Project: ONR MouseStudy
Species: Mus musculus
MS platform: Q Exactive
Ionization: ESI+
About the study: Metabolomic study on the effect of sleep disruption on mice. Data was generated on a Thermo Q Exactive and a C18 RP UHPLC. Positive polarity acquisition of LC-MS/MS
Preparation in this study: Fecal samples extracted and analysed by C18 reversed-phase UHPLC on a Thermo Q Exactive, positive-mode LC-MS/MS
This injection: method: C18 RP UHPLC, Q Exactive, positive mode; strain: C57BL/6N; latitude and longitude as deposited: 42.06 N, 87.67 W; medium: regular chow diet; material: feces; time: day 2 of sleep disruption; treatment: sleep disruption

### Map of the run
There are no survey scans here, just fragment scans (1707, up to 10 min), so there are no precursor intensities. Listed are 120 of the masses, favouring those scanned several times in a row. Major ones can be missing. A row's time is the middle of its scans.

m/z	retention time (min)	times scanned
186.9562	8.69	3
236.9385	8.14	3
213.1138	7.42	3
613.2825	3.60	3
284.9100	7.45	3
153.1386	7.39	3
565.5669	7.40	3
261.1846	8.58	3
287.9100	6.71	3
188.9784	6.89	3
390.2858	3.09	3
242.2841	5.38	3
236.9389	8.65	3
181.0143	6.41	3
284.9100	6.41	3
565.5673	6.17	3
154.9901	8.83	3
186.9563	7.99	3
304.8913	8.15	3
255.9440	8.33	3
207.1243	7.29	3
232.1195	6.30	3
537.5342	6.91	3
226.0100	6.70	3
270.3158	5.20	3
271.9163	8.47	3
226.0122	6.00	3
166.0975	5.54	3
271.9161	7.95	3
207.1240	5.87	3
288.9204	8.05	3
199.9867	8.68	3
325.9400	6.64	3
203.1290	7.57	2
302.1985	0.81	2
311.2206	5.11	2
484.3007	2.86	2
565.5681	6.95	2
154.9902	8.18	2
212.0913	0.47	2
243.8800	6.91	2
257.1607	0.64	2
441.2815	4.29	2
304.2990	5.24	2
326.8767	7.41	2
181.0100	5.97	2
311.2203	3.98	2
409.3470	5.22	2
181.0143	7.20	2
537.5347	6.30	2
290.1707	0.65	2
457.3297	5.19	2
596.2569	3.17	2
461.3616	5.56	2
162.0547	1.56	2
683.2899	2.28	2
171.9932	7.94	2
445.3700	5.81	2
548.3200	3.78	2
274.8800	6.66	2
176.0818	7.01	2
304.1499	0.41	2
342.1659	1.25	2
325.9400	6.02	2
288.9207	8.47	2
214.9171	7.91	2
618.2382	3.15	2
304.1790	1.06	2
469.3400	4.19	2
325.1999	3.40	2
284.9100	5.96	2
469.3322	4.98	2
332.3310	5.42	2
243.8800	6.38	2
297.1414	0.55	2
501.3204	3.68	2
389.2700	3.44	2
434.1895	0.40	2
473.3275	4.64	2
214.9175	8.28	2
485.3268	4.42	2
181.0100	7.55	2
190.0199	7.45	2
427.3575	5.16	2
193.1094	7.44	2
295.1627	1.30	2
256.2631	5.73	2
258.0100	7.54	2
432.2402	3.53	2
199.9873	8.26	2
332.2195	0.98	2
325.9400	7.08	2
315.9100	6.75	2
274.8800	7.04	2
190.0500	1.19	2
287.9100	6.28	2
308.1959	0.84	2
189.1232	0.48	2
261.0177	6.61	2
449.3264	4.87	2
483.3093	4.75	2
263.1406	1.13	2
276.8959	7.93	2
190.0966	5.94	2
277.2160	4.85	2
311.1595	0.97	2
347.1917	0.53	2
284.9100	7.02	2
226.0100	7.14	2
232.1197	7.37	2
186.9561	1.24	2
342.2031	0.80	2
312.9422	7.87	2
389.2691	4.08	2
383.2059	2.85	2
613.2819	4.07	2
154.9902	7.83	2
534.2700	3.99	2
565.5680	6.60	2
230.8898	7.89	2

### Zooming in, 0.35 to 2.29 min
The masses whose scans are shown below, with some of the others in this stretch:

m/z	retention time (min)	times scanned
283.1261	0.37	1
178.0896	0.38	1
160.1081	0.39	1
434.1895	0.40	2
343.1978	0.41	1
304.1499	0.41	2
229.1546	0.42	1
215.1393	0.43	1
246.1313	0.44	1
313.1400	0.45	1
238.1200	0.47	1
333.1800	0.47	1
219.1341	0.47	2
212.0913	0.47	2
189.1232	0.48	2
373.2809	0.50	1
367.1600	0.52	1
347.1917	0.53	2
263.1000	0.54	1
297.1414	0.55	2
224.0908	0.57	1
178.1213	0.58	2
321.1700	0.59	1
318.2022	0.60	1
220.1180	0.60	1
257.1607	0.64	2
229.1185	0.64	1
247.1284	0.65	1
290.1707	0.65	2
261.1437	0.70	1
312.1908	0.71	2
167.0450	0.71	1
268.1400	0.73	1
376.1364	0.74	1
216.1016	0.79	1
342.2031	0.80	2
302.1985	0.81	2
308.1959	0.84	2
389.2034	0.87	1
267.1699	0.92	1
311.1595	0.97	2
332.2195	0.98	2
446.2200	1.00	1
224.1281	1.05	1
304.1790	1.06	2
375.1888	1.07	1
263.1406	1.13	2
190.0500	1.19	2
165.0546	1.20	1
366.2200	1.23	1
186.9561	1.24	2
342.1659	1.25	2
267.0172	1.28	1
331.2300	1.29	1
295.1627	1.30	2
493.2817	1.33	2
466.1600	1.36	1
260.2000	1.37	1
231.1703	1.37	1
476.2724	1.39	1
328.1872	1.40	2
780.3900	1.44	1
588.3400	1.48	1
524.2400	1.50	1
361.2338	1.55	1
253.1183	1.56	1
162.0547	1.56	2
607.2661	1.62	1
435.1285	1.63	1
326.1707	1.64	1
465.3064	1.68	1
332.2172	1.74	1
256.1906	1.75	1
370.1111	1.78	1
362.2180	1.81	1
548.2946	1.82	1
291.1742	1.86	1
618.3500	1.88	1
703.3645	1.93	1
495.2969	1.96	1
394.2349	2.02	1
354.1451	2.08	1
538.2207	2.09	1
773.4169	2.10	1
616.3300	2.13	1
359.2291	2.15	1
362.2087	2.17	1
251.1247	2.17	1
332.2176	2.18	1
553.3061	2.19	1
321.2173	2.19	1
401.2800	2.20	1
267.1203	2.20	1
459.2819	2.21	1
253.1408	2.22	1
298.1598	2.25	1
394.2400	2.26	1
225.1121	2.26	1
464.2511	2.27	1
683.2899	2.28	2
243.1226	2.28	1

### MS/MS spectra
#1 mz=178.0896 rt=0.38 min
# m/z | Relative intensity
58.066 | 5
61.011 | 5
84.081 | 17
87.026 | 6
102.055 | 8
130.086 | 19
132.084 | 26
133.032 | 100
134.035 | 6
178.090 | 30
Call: Likely formula C7H15NO2S ([M+H]+, ion C7H16NO2S+).
Assigned peaks:
58.066 C3H8N+
61.011 C2H5S+
84.081 C5H10N+ (loss of C2H6O2S)
87.026 C4H7S+ (loss of C3H9NO2)
102.055 C4H8NO2+ (loss of C3H8S)
130.086 C6H12NO2+ (loss of CH4S)
132.084 C6H14NS+ (loss of CH2O2)
133.032 C5H9O2S+ (loss of C2H7N)
178.090 C7H16NO2S+ (precursor)
Structure candidates for C7H15NO2S [M+H]+, most likely first:
2-(dimethylamino)-4-methylsulfanylbutanoic acid, CSCCC(C(=O)O)N(C)C: 0.35
2-(ethylamino)-4-methylsulfanylbutanoic acid, CCNC(CCSC)C(=O)O: 0.06
something else: 0.59

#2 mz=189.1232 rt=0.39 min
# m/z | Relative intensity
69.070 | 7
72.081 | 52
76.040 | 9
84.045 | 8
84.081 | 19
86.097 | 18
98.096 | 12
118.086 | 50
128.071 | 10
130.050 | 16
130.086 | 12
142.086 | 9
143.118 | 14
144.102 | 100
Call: Likely formula C8H16N2O3 ([M+H]+, ion C8H17N2O3+).
Assigned peaks:
69.070 C5H9+
72.081 C4H10N+
76.040 C2H6NO2+
84.045 C4H6NO+
84.081 C5H10N+
86.097 C5H12N+
98.096 C6H12N+ (loss of C2H5NO3)
118.086 C5H12NO2+ (loss of C3H5NO)
128.071 C6H10NO2+ (loss of C2H7NO)
130.050 C5H8NO3+ (loss of C3H9N)
130.086 C6H12NO2+ (loss of C2H5NO)
142.086 C7H12NO2+ (loss of CH5NO)
143.118 C7H15N2O+ (loss of CH2O2)
144.102 C7H14NO2+ (loss of CH3NO)
Structure candidates for C8H16N2O3 [M+H]+, most likely first:
Ala-Val, CC(N)C(=O)NC(C(=O)O)C(C)C: 0.15
2-(3-aminopropanoylamino)-3-methylbutanoic acid, CC(C)C(NC(=O)CCN)C(=O)O: 0.04
something else: 0.81

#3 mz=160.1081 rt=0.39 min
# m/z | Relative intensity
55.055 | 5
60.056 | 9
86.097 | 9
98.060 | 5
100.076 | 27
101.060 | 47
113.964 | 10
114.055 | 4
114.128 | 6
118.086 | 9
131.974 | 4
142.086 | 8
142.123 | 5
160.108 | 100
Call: Likely formula C6H13N3O2 ([M+H]+, ion C6H14N3O2+).
Assigned peaks:
55.055 C4H7+
86.097 C5H12N+ (loss of CH2N2O2)
98.060 C5H8NO+ (loss of CH6N2O)
100.076 C5H10NO+ (loss of CH4N2O)
101.060 C5H9O2+ (loss of CH5N3)
114.055 C5H8NO2+ (loss of CH6N2)
118.086 C5H12NO2+ (loss of CH2N2)
160.108 C6H14N3O2+ (precursor)
Structure candidates for C6H13N3O2 [M+H]+, most likely first:
delta-guanidinovaleric acid, N=C(N)NCCCCC(=O)O: 0.34
something else: 0.66

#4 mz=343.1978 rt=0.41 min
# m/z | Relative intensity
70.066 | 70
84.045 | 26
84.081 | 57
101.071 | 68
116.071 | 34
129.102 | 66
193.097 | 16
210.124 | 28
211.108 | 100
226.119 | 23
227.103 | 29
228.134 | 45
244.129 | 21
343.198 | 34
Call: Likely formula C15H26N4O5 ([M+H]+, ion C15H27N4O5+).
Assigned peaks:
70.066 C4H8N+
84.045 C4H6NO+
84.081 C5H10N+
101.071 C4H9N2O+
116.071 C5H10NO2+
129.102 C6H13N2O+
193.097 C10H13N2O2+
210.124 C10H16N3O2+
211.108 C10H15N2O3+
226.119 C10H16N3O3+
227.103 C10H15N2O4+
228.134 C10H18N3O3+
244.129 C10H18N3O4+ (loss of C5H9NO)
343.198 C15H27N4O5+ (precursor)

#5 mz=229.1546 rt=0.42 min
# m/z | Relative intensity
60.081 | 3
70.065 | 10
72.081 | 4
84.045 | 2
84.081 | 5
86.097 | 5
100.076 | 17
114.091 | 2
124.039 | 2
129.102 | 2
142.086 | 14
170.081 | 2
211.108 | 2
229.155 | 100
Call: Ion formula C11H21N2O3+; adduct and structure open. Class: Carboxylic acids and derivatives.
Assigned peaks:
60.081 C3H10N+
70.065 C4H8N+
72.081 C4H10N+
84.045 C4H6NO+
84.081 C5H10N+
86.097 C5H12N+
100.076 C5H10NO+
114.091 C6H12NO+
124.039 C6H6NO2+
129.102 C6H13N2O+
142.086 C7H12NO2+ (loss of C4H9NO)
170.081 C8H12NO3+ (loss of C3H9N)
229.155 C11H21N2O3+ (precursor)

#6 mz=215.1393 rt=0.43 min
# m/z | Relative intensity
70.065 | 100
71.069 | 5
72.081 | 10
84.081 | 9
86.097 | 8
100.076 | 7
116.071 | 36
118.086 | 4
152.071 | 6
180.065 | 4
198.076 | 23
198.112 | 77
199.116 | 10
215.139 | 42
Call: Ion formula C10H19N2O3+; adduct and structure open.
Assigned peaks:
70.065 C4H8N+
72.081 C4H10N+
84.081 C5H10N+
86.097 C5H12N+
100.076 C5H10NO+
116.071 C5H10NO2+ (loss of C5H9NO)
118.086 C5H12NO2+ (loss of C5H7NO)
152.071 C8H10NO2+
198.112 C10H16NO3+ (loss of NH3)
215.139 C10H19N2O3+ (precursor)

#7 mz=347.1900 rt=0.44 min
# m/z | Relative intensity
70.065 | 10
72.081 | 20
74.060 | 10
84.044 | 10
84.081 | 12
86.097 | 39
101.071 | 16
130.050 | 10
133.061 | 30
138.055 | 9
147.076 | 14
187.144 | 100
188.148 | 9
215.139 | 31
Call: Likely formula C14H26N4O6 ([M+H]+, ion C14H27N4O6+).
Assigned peaks:
70.065 C4H8N+
72.081 C4H10N+
74.060 C3H8NO+
84.044 C4H6NO+
84.081 C5H10N+
86.097 C5H12N+
101.071 C4H9N2O+
130.050 C5H8NO3+
133.061 C4H9N2O3+
138.055 C7H8NO2+
147.076 C5H11N2O3+
187.144 C9H19N2O2+
215.139 C10H19N2O3+
Structure candidates for C14H26N4O6 [M+H]+, most likely first:
Thr-Leu-Asn, CC(C)CC(NC(=O)C(N)C(C)O)C(=O)NC(CC(N)=O)C(=O)O: 0.12
Thr-Ile-Asn, CCC(C)C(NC(=O)C(N)C(C)O)C(=O)NC(CC(N)=O)C(=O)O: 0.03
something else: 0.85

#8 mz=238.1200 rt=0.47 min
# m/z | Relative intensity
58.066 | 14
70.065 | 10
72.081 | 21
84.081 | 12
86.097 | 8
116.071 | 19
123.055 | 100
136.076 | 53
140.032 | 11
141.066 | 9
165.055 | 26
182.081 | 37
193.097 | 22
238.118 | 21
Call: Likely formula C11H15N3O3 ([M+H]+, ion C11H16N3O3+). A better scan would help confirm this.
Assigned peaks:
58.066 C3H8N+
70.065 C4H8N+
72.081 C4H10N+
84.081 C5H10N+
86.097 C5H12N+
116.071 C5H10NO2+
123.055 C6H7N2O+
136.076 C8H10NO+
141.066 C6H9N2O2+ (loss of C5H7NO)
165.055 C9H9O3+ (loss of C2H7N3)
182.081 C9H12NO3+ (loss of C2H4N2)
193.097 C10H13N2O2+ (loss of CH3NO)
238.118 C11H16N3O3+ (precursor)
Structure candidates for C11H15N3O3 [M+H]+, most likely first:
O=C(O)C1CCCN1C(=O)CCc1c[nH]cn1 (in silico): 0.15
something else: 0.85

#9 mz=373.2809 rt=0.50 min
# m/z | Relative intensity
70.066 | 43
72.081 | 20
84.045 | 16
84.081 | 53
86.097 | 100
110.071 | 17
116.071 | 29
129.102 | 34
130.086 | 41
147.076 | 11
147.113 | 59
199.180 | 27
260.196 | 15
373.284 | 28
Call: [M+H]+ of C18H36N4O4. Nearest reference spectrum isoleucylisoleucyllysine, CCC(C)C(N)C(=O)NC(C(=O)NC(CCCCN)C(=O)O)C(C)CC; the fit is partial, so an isomer is as likely.
Assigned peaks:
70.066 C4H8N+
72.081 C4H10N+
84.045 C4H6NO+
84.081 C5H10N+
86.097 C5H12N+
110.071 C5H8N3+
116.071 C5H10NO2+
129.102 C6H13N2O+
130.086 C6H12NO2+
147.113 C6H15N2O2+
199.180 C11H23N2O+
260.196 C12H26N3O3+
373.284 C18H37N4O4+ (precursor)

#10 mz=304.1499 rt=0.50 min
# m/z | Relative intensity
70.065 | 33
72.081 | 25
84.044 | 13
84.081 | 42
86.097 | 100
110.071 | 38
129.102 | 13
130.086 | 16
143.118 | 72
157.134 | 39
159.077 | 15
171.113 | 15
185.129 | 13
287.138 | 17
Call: Likely formula C12H21N3O6 ([M+H]+, ion C12H22N3O6+).
Assigned peaks:
70.065 C4H8N+
72.081 C4H10N+
84.044 C4H6NO+
84.081 C5H10N+
86.097 C5H12N+
110.071 C5H8N3+
129.102 C6H13N2O+
130.086 C6H12NO2+
143.118 C7H15N2O+
157.134 C8H17N2O+
159.077 C6H11N2O3+
171.113 C8H15N2O2+
185.129 C9H17N2O2+
Structure candidates for C12H21N3O6 [M+H]+, most likely first:
Gly-Ile-Asp, CCC(C)C(NC(=O)CN)C(=O)NC(CC(=O)O)C(=O)O: 0.10
Gly-Leu-Asp, CC(C)CC(NC(=O)CN)C(=O)NC(CC(=O)O)C(=O)O: 0.06
something else: 0.84

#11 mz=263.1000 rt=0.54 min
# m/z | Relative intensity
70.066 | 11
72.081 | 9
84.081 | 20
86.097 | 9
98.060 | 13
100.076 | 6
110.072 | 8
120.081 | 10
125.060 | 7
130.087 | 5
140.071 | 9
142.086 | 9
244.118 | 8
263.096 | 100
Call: Small ions: 120.081 C8H10N+, 86.097 C5H12N+, 84.081 C5H10N+, 72.081 C4H10N+, 70.066 C4H8N+. Possible markers: 120.081 (phenylalanine immonium), 86.097 (leucine or isoleucine immonium), 84.081 (lysine or pipecolate immonium).

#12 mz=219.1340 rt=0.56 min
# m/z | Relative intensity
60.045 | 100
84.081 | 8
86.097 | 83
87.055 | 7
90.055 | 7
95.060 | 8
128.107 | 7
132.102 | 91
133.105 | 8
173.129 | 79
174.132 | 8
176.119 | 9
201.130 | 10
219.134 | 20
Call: [M+H]+, C9H18N2O4, CC(C)CC(NC(=O)C(N)CO)C(=O)O, Serylleucine [level 2] The spectrum does not separate it from Ser-Ile (CCC(C)C(NC(=O)C(N)CO)C(=O)O).
Assigned peaks:
60.045 C2H6NO+
84.081 C5H10N+
86.097 C5H12N+
87.055 C3H7N2O+
128.107 C7H14NO+ (loss of C2H5NO3)
132.102 C6H14NO2+ (loss of C3H5NO2)
173.129 C8H17N2O2+ (loss of CH2O2)
219.134 C9H19N2O4+ (precursor)

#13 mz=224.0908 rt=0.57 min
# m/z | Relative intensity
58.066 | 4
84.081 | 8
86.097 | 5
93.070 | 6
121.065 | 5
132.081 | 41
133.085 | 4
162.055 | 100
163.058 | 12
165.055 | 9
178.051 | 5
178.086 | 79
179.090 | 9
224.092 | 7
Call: Likely formula C11H13NO4 ([M+H]+, ion C11H14NO4+).
Assigned peaks:
84.081 C5H10N+
93.070 C7H9+
121.065 C8H9O+
132.081 C9H10N+ (loss of C2H4O4)
162.055 C9H8NO2+ (loss of C2H6O2)
165.055 C9H9O3+ (loss of C2H5NO)
178.086 C10H12NO2+ (loss of CH2O2)
224.092 C11H14NO4+ (precursor)
Structure candidates for C11H13NO4 [M+H]+, most likely first:
2-(carboxymethylamino)-3-phenylpropanoic acid, O=C(O)CNC(Cc1ccccc1)C(=O)O: 0.18
something else: 0.82

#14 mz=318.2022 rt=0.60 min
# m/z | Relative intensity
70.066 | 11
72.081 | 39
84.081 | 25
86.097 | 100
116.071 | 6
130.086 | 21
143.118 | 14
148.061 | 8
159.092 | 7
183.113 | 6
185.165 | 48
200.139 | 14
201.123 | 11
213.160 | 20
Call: Likely formula C14H27N3O5 ([M+H]+, ion C14H28N3O5+).
Assigned peaks:
70.066 C4H8N+
72.081 C4H10N+
84.081 C5H10N+
86.097 C5H12N+
116.071 C5H10NO2+
130.086 C6H12NO2+
143.118 C7H15N2O+
148.061 C5H10NO4+
159.092 C10H11N2+
183.113 C9H15N2O2+
185.165 C10H21N2O+
200.139 C9H18N3O2+
201.123 C9H17N2O3+
213.160 C11H21N2O2+
Structure candidates for C14H27N3O5 [M+H]+, most likely first:
Val-Ile-Ser, CCC(C)C(NC(=O)C(N)C(C)C)C(=O)NC(CO)C(=O)O: 0.13
Val-Leu-Ser, CC(C)CC(NC(=O)C(N)C(C)C)C(=O)NC(CO)C(=O)O: 0.06
Ile-Val-Ser, CCC(C)C(N)C(=O)NC(C(=O)NC(CO)C(=O)O)C(C)C: 0.06
Leu-Val-Ser, CC(C)CC(N)C(=O)NC(C(=O)NC(CO)C(=O)O)C(C)C: 0.03
something else: 0.72

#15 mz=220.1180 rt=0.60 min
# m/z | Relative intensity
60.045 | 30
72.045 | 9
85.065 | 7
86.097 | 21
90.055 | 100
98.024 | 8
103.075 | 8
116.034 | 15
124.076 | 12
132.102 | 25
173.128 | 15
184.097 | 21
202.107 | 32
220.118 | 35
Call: Tentative: pantothenic acid (C9H17NO5, [M+H]+), CC(C)(CO)C(O)C(=O)NCCC(=O)O, or a close isomer.
Assigned peaks:
72.045 C3H6NO+
85.065 C5H9O+
86.097 C5H12N+
90.055 C3H8NO2+
98.024 C4H4NO2+
103.075 C5H11O2+
116.034 C4H6NO3+
124.076 C7H10NO+
184.097 C9H14NO3+ (loss of 2 H2O)
202.107 C9H16NO4+ (loss of H2O)
220.118 C9H18NO5+ (precursor)

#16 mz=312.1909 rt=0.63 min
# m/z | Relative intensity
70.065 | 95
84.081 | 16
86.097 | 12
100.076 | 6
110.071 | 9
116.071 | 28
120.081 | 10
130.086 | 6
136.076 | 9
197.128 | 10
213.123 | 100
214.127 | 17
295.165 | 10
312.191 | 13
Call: Likely formula C15H25N3O4 ([M+H]+, ion C15H26N3O4+).
Assigned peaks:
70.065 C4H8N+
84.081 C5H10N+
86.097 C5H12N+
100.076 C5H10NO+
110.071 C5H8N3+
116.071 C5H10NO2+
120.081 C8H10N+
130.086 C6H12NO2+
136.076 C8H10NO+
197.128 C10H17N2O2+
213.123 C10H17N2O3+ (loss of C5H9NO)
295.165 C15H23N2O4+ (loss of NH3)
312.191 C15H26N3O4+ (precursor)
Structure candidates for C15H25N3O4 [M+H]+, most likely first:
NCCCCC(=O)N1CCCC1C(=O)N1CCCC1C(=O)O (in silico): 0.16
Val-pro-pro, CC(C)C(N)C(=O)N1CCCC1C(=O)N1CCCC1C(=O)O: 0.08
something else: 0.76

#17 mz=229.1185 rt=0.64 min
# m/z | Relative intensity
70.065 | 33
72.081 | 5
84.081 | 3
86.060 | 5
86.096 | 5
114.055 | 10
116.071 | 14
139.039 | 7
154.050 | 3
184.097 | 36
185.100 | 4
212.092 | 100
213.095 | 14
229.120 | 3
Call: Ion formula C10H17N2O4+; adduct and structure open.
Assigned peaks:
70.065 C4H8N+
72.081 C4H10N+
86.060 C4H8NO+
86.096 C5H12N+
114.055 C5H8NO2+
116.071 C5H10NO2+
139.039 C7H7O3+ (loss of C3H10N2O)
184.097 C9H14NO3+ (loss of CH3NO)
212.092 C10H14NO4+ (loss of NH3)
229.120 C10H17N2O4+ (precursor)

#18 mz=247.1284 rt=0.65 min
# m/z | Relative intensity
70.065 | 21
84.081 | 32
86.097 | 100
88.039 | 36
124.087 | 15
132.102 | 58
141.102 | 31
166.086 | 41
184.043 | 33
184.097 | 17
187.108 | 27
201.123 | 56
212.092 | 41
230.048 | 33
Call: [M+H]+ of C10H18N2O5. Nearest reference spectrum aspartylleucine, CC(C)CC(NC(=O)C(N)CC(=O)O)C(=O)O; the fit is partial, so an isomer is as likely.
Assigned peaks:
70.065 C4H8N+
84.081 C5H10N+
86.097 C5H12N+
88.039 C3H6NO2+
132.102 C6H14NO2+
141.102 C7H13N2O+
166.086 C9H12NO2+
184.097 C9H14NO3+ (loss of CH5NO2)
187.108 C8H15N2O3+ (loss of C2H4O2)
201.123 C9H17N2O3+ (loss of CH2O2)
212.092 C10H14NO4+ (loss of H2O + NH3)

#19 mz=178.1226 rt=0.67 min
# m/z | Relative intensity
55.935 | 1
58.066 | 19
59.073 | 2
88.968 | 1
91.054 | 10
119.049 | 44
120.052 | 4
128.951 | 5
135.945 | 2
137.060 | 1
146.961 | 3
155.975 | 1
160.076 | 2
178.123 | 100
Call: Ion formula C11H16NO+; adduct and structure open.
Assigned peaks:
58.066 C3H8N+
91.054 C7H7+ (loss of C4H9NO)
119.049 C8H7O+ (loss of C3H9N)
178.123 C11H16NO+ (precursor)
Structure candidates for C11H16NO [M]+, most likely first:
(3-formylphenyl)methyl-trimethylazanium, C[N+](C)(C)Cc1cccc(C=O)c1: 0.34
(2-formylphenyl)methyl-trimethylazanium, C[N+](C)(C)Cc1ccccc1C=O: 0.27
trimethyl(phenacyl)azanium, C[N+](C)(C)CC(=O)c1ccccc1: 0.16
(4-formylphenyl)methyl-trimethylazanium, C[N+](C)(C)Cc1ccc(C=O)cc1: 0.04
something else: 0.19

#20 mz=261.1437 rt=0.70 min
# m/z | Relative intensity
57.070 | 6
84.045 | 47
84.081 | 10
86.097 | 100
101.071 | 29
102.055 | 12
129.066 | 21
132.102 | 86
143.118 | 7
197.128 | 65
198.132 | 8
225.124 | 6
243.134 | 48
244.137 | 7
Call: Likely formula C11H20N2O5 ([M+H]+, ion C11H21N2O5+).
Assigned peaks:
57.070 C4H9+
84.045 C4H6NO+
84.081 C5H10N+
86.097 C5H12N+
101.071 C4H9N2O+
102.055 C4H8NO2+
129.066 C5H9N2O2+
132.102 C6H14NO2+
143.118 C7H15N2O+
197.128 C10H17N2O2+ (loss of CH2O2 + H2O)
225.124 C11H17N2O3+ (loss of 2 H2O)
243.134 C11H19N2O4+ (loss of H2O)
Structure candidates for C11H20N2O5 [M+H]+, most likely first:
Glu-Leu, CC(C)CC(NC(=O)C(N)CCC(=O)O)C(=O)O: 0.19
glutamylisoleucine, CCC(C)C(NC(=O)C(N)CCC(=O)O)C(=O)O: 0.10
something else: 0.71

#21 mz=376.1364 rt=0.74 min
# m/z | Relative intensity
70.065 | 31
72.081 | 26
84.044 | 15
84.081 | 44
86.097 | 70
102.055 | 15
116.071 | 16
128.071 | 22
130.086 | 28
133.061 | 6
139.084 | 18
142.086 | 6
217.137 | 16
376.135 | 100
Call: Likely formula C17H23NO7 ([M+Na]+, ion C17H23NNaO7+). Another ion of the same compound would help confirm this.
Assigned peaks:
70.065 C4H8N+
72.081 C4H10N+
84.044 C4H6NO+
84.081 C5H10N+
86.097 C5H12N+
102.055 C4H8NO2+
116.071 C5H10NO2+
128.071 C6H10NO2+
130.086 C6H12NO2+
142.086 C7H12NO2+
376.135 C17H23NNaO7+ (precursor)

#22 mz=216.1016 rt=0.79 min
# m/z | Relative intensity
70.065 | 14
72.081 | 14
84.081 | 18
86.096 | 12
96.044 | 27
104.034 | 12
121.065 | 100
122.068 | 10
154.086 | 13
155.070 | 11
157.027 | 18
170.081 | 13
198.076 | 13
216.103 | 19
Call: Ion formula C13H14NO2+; adduct and structure open. A better scan would help confirm this.
Assigned peaks:
70.065 C4H8N+
84.081 C5H10N+
96.044 C5H6NO+
121.065 C8H9O+ (loss of C5H5NO)
216.103 C13H14NO2+ (precursor)

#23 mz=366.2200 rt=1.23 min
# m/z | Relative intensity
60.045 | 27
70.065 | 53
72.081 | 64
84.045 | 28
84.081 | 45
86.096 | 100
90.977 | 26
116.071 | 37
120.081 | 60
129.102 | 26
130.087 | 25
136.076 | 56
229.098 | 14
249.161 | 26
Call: Candidate ion formulas, none certain: C19H32N3O2S+, score 0.11. Small ions: 136.076 C8H10NO+, 120.081 C8H10N+, 116.071 C5H10NO2+, 86.096 C5H12N+, 84.081 C5H10N+, 84.045 C4H6NO+, 72.081 C4H10N+, 70.065 C4H8N+, 60.045 C2H6NO+. Possible markers: 136.076 (tyrosine immonium), 120.081 (phenylalanine immonium), 86.096 (leucine or isoleucine immonium).

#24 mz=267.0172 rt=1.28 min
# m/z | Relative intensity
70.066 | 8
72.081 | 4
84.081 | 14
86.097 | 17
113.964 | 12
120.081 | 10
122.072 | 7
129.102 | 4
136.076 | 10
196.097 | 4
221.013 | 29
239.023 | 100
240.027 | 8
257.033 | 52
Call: Losses from the precursor: CO to 239.023, CH2O2 to 221.013.

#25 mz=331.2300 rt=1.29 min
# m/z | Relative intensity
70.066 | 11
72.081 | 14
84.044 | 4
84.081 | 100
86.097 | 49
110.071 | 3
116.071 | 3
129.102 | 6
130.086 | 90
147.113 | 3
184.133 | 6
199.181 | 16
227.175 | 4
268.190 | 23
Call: Small ions: 86.097 C5H12N+, 84.081 C5H10N+, 72.081 C4H10N+, 70.066 C4H8N+. Possible markers: 86.097 (leucine or isoleucine immonium), 84.081 (lysine or pipecolate immonium).

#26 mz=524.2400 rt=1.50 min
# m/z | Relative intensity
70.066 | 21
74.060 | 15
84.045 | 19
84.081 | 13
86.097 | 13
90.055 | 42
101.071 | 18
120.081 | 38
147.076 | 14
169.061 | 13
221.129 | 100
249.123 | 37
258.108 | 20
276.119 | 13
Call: Small ions: 147.076 C5H11N2O3+, 120.081 C8H10N+, 101.071 C4H9N2O+, 90.055 C3H8NO2+, 86.097 C5H12N+, 84.081 C5H10N+, 84.045 C4H6NO+, 74.060 C3H8NO+, 70.066 C4H8N+. Possible markers: 120.081 (phenylalanine immonium), 84.045 (glutamate or glutamine fragment), 70.066 (proline immonium).

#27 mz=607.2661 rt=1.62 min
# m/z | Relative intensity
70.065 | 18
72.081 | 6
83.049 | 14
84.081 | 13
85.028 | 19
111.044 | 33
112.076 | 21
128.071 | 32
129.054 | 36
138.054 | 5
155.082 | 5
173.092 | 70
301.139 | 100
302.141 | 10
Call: Small ions: 85.028 C4H5O2+, 84.081 C5H10N+, 72.081 C4H10N+, 70.065 C4H8N+. Possible markers: 70.065 (proline immonium).

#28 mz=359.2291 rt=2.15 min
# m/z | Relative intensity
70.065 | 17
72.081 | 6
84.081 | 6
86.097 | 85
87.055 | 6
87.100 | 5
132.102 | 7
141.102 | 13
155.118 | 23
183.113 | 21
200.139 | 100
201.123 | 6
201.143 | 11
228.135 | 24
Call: Tentatively Asn-Leu-Ile, CCC(C)C(NC(=O)C(CC(C)C)NC(=O)C(N)CC(N)=O)C(=O)O or a related isomer (C16H30N4O5, [M+H]+). Class: Polypeptides.
Assigned peaks:
70.065 C4H8N+
72.081 C4H10N+
84.081 C5H10N+
86.097 C5H12N+
87.055 C3H7N2O+
132.102 C6H14NO2+
141.102 C7H13N2O+
155.118 C8H15N2O+
183.113 C9H15N2O2+
200.139 C9H18N3O2+
201.123 C9H17N2O3+
228.135 C10H18N3O3+

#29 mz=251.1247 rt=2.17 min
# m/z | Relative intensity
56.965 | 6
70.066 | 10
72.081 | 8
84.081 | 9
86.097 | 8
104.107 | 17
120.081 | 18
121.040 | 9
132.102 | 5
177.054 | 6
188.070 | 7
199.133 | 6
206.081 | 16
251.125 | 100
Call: Small ions: 104.107 C5H14NO+, 86.097 C5H12N+, 84.081 C5H10N+, 72.081 C4H10N+, 70.066 C4H8N+. Possible markers: 104.107 (choline), 86.097 (leucine or isoleucine immonium), 84.081 (lysine or pipecolate immonium).

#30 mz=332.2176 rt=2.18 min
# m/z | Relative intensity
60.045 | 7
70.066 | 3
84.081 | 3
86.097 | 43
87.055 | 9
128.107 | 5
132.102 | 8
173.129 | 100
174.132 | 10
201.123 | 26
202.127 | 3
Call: Likely formula C15H29N3O5 ([M+H]+, ion C15H30N3O5+). Class: Carboxylic acids and derivatives.
Assigned peaks:
60.045 C2H6NO+
86.097 C5H12N+
87.055 C3H7N2O+
128.107 C7H14NO+
132.102 C6H14NO2+
173.129 C8H17N2O2+
201.123 C9H17N2O3+
Structure candidates for C15H29N3O5 [M+H]+, most likely first:
Ser-Ile-Ile, CCC(C)C(NC(=O)C(NC(=O)C(N)CO)C(C)CC)C(=O)O: 0.16
Ser-Ile-Leu, CCC(C)C(NC(=O)C(N)CO)C(=O)NC(CC(C)C)C(=O)O: 0.10
Ser-Leu-Leu, CC(C)CC(NC(=O)C(CC(C)C)NC(=O)C(N)CO)C(=O)O: 0.04
Ser-Leu-Ile, CCC(C)C(NC(=O)C(CC(C)C)NC(=O)C(N)CO)C(=O)O: 0.04
something else: 0.66

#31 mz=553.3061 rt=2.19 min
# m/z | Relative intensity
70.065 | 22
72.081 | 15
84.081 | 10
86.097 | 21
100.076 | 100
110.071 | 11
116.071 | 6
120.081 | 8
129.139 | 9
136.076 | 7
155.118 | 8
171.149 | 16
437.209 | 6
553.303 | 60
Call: Small ions: 129.139 C7H17N2+, 120.081 C8H10N+, 116.071 C5H10NO2+, 86.097 C5H12N+, 84.081 C5H10N+, 72.081 C4H10N+, 70.065 C4H8N+. Possible markers: 86.097 (leucine or isoleucine immonium), 70.065 (proline immonium).

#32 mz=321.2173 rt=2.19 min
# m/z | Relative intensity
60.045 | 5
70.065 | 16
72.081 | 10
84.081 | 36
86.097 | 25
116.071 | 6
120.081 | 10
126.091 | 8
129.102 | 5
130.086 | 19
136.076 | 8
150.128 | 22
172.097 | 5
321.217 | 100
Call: Likely formula C18H28N2O3 ([M+H]+, ion C18H29N2O3+).
Assigned peaks:
60.045 C2H6NO+
70.065 C4H8N+
72.081 C4H10N+
84.081 C5H10N+
86.097 C5H12N+
116.071 C5H10NO2+
120.081 C8H10N+
126.091 C7H12NO+
129.102 C6H13N2O+
130.086 C6H12NO2+
136.076 C8H10NO+
150.128 C10H16N+
172.097 C8H14NO3+
321.217 C18H29N2O3+ (precursor)

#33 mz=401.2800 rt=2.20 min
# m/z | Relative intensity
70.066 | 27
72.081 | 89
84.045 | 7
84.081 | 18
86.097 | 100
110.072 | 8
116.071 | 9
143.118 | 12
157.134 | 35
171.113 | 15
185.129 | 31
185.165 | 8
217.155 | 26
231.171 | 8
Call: Candidate ion formulas, none certain: C24H37N2O3+, score 0.62. The first would be C24H36N2O3 as [M+H]+. If C24H37N2O3+: assigned ions: 231.171 C11H23N2O3+, 217.155 C10H21N2O3+, 185.165 C10H21N2O+, 185.129 C9H17N2O2+, 171.113 C8H15N2O2+, 157.134 C8H17N2O+, 143.118 C7H15N2O+, 116.071 C5H10NO2+, 86.097 C5H12N+, 84.081 C5H10N+, 84.045 C4H6NO+, 72.081 C4H10N+, 70.066 C4H8N+.

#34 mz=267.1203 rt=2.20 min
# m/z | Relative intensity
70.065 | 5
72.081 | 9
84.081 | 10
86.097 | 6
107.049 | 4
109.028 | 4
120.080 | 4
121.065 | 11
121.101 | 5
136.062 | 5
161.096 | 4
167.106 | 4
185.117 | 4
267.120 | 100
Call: Small ions: 121.101 C9H13+, 120.080 C8H10N+, 86.097 C5H12N+, 84.081 C5H10N+, 72.081 C4H10N+, 70.065 C4H8N+. Possible markers: 120.080 (phenylalanine immonium), 86.097 (leucine or isoleucine immonium), 84.081 (lysine or pipecolate immonium).

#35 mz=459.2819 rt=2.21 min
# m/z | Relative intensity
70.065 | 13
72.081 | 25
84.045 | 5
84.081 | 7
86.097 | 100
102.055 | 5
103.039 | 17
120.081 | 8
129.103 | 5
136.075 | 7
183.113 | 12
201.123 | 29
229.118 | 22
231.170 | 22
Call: Ion formula probably C21H39N4O7+.
Assigned peaks:
70.065 C4H8N+
72.081 C4H10N+
84.045 C4H6NO+
84.081 C5H10N+
86.097 C5H12N+
102.055 C4H8NO2+
103.039 C4H7O3+
120.081 C8H10N+
129.103 C6H13N2O+
136.075 C8H10NO+
183.113 C9H15N2O2+
201.123 C9H17N2O3+
229.118 C10H17N2O4+
231.170 C11H23N2O3+

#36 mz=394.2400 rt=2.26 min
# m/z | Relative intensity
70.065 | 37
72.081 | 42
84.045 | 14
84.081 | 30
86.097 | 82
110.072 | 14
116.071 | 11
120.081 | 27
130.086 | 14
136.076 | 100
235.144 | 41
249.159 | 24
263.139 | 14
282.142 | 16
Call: Small ions: 120.081 C8H10N+, 116.071 C5H10NO2+, 86.097 C5H12N+, 84.081 C5H10N+, 84.045 C4H6NO+, 72.081 C4H10N+, 70.065 C4H8N+. Possible markers: 120.081 (phenylalanine immonium), 86.097 (leucine or isoleucine immonium), 84.081 (lysine or pipecolate immonium).

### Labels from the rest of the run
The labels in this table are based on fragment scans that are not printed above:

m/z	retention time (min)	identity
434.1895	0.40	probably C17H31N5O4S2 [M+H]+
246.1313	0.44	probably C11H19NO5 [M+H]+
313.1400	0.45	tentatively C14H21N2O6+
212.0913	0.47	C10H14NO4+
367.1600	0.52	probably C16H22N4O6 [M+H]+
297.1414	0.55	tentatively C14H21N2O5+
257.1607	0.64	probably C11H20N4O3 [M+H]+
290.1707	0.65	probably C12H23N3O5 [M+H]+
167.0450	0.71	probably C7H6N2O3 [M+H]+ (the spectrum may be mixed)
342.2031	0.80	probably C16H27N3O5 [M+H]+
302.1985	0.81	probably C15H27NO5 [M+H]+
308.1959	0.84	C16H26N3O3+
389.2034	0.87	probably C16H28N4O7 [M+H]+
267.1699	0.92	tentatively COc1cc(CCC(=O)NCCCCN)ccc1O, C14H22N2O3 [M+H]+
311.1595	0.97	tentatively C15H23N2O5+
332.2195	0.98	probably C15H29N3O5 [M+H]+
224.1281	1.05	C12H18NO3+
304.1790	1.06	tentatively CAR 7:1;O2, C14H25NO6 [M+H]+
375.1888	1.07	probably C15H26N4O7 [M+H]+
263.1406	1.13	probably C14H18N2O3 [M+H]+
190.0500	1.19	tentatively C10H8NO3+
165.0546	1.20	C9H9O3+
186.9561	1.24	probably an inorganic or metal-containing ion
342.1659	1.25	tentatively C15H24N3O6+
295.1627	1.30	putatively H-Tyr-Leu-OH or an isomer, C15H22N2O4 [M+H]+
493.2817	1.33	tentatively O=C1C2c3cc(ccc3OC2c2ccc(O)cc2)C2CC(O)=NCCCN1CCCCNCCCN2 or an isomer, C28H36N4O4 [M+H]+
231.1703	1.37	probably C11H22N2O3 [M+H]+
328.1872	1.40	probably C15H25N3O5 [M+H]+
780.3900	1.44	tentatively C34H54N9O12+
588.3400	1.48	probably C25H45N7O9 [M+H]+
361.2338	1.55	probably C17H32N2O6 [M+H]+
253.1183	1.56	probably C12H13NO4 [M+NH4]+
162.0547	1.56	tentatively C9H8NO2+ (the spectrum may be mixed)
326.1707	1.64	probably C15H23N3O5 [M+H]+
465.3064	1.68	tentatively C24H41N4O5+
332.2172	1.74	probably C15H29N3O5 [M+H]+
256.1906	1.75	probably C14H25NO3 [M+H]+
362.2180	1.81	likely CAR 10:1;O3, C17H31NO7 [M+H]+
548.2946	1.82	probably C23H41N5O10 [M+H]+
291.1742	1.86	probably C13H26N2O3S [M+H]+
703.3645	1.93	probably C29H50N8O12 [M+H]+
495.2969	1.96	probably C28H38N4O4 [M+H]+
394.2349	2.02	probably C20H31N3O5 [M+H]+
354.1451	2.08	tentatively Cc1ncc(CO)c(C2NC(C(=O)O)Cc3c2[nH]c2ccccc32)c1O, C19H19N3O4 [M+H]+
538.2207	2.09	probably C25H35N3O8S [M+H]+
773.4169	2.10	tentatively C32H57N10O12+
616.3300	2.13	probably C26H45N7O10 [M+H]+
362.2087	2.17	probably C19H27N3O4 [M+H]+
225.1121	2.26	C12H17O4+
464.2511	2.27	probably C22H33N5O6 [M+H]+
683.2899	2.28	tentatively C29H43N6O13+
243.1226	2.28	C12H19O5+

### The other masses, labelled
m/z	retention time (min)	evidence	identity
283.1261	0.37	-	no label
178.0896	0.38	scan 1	probably C7H15NO2S [M+H]+
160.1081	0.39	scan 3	probably C6H13N3O2 [M+H]+
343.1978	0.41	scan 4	probably C15H26N4O5 [M+H]+
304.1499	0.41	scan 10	probably C12H21N3O6 [M+H]+
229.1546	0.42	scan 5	C11H21N2O3+
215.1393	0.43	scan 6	C10H19N2O3+
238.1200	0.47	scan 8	probably C11H15N3O3 [M+H]+
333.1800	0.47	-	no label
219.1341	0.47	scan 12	putatively Serylleucine or an isomer, C9H18N2O4 [M+H]+
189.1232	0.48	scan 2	probably C8H16N2O3 [M+H]+
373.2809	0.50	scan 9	tentatively isoleucylisoleucyllysine or an isomer, C18H36N4O4 [M+H]+
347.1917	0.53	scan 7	probably C14H26N4O6 [M+H]+
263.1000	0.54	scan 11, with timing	probably [M+2Na-H]+ of the molecule that gives 219.1341 (putatively Serylleucine or an isomer)
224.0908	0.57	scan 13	probably C11H13NO4 [M+H]+
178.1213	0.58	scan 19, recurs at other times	C11H16NO+ (perhaps background, or a peak's tail)
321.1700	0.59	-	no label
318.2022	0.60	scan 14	probably C14H27N3O5 [M+H]+
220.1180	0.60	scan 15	tentatively pantothenic acid or an isomer, C9H17NO5 [M+H]+
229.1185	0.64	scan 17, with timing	probably [M+H-H2O]+ of the molecule that gives 247.1284 (tentatively aspartylleucine or an isomer)
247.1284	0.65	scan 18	tentatively aspartylleucine or an isomer, C10H18N2O5 [M+H]+
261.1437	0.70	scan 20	probably C11H20N2O5 [M+H]+
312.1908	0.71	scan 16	probably C15H25N3O4 [M+H]+
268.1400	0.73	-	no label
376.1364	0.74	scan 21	probably C17H23NO7 [M+Na]+
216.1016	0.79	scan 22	probably C13H14NO2+
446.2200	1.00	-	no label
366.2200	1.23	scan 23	no label
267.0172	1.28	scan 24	no label
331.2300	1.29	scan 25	no label
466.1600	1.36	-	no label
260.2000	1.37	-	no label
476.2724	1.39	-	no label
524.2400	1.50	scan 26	no label
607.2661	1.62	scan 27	no label
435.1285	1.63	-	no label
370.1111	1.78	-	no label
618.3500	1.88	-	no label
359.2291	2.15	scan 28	tentatively Asn-Leu-Ile or an isomer, C16H30N4O5 [M+H]+
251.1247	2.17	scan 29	no label
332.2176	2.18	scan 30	probably C15H29N3O5 [M+H]+
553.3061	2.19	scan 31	no label
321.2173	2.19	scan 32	probably C18H28N2O3 [M+H]+
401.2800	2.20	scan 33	no label
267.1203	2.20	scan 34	no label
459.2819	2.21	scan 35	tentatively C21H39N4O7+
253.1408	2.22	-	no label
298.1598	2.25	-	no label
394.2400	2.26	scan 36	no label

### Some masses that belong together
- At 0.47 min, 2 masses probably come from one molecule, putatively Serylleucine or an isomer (C9H18N2O4): 219.1341 [M+H]+ and 263.1000 [M+2Na-H]+.
- At 0.65 min, 2 masses probably come from one molecule, tentatively aspartylleucine or an isomer (C10H18N2O5): 247.1284 [M+H]+ and 229.1185 [M+H-H2O]+.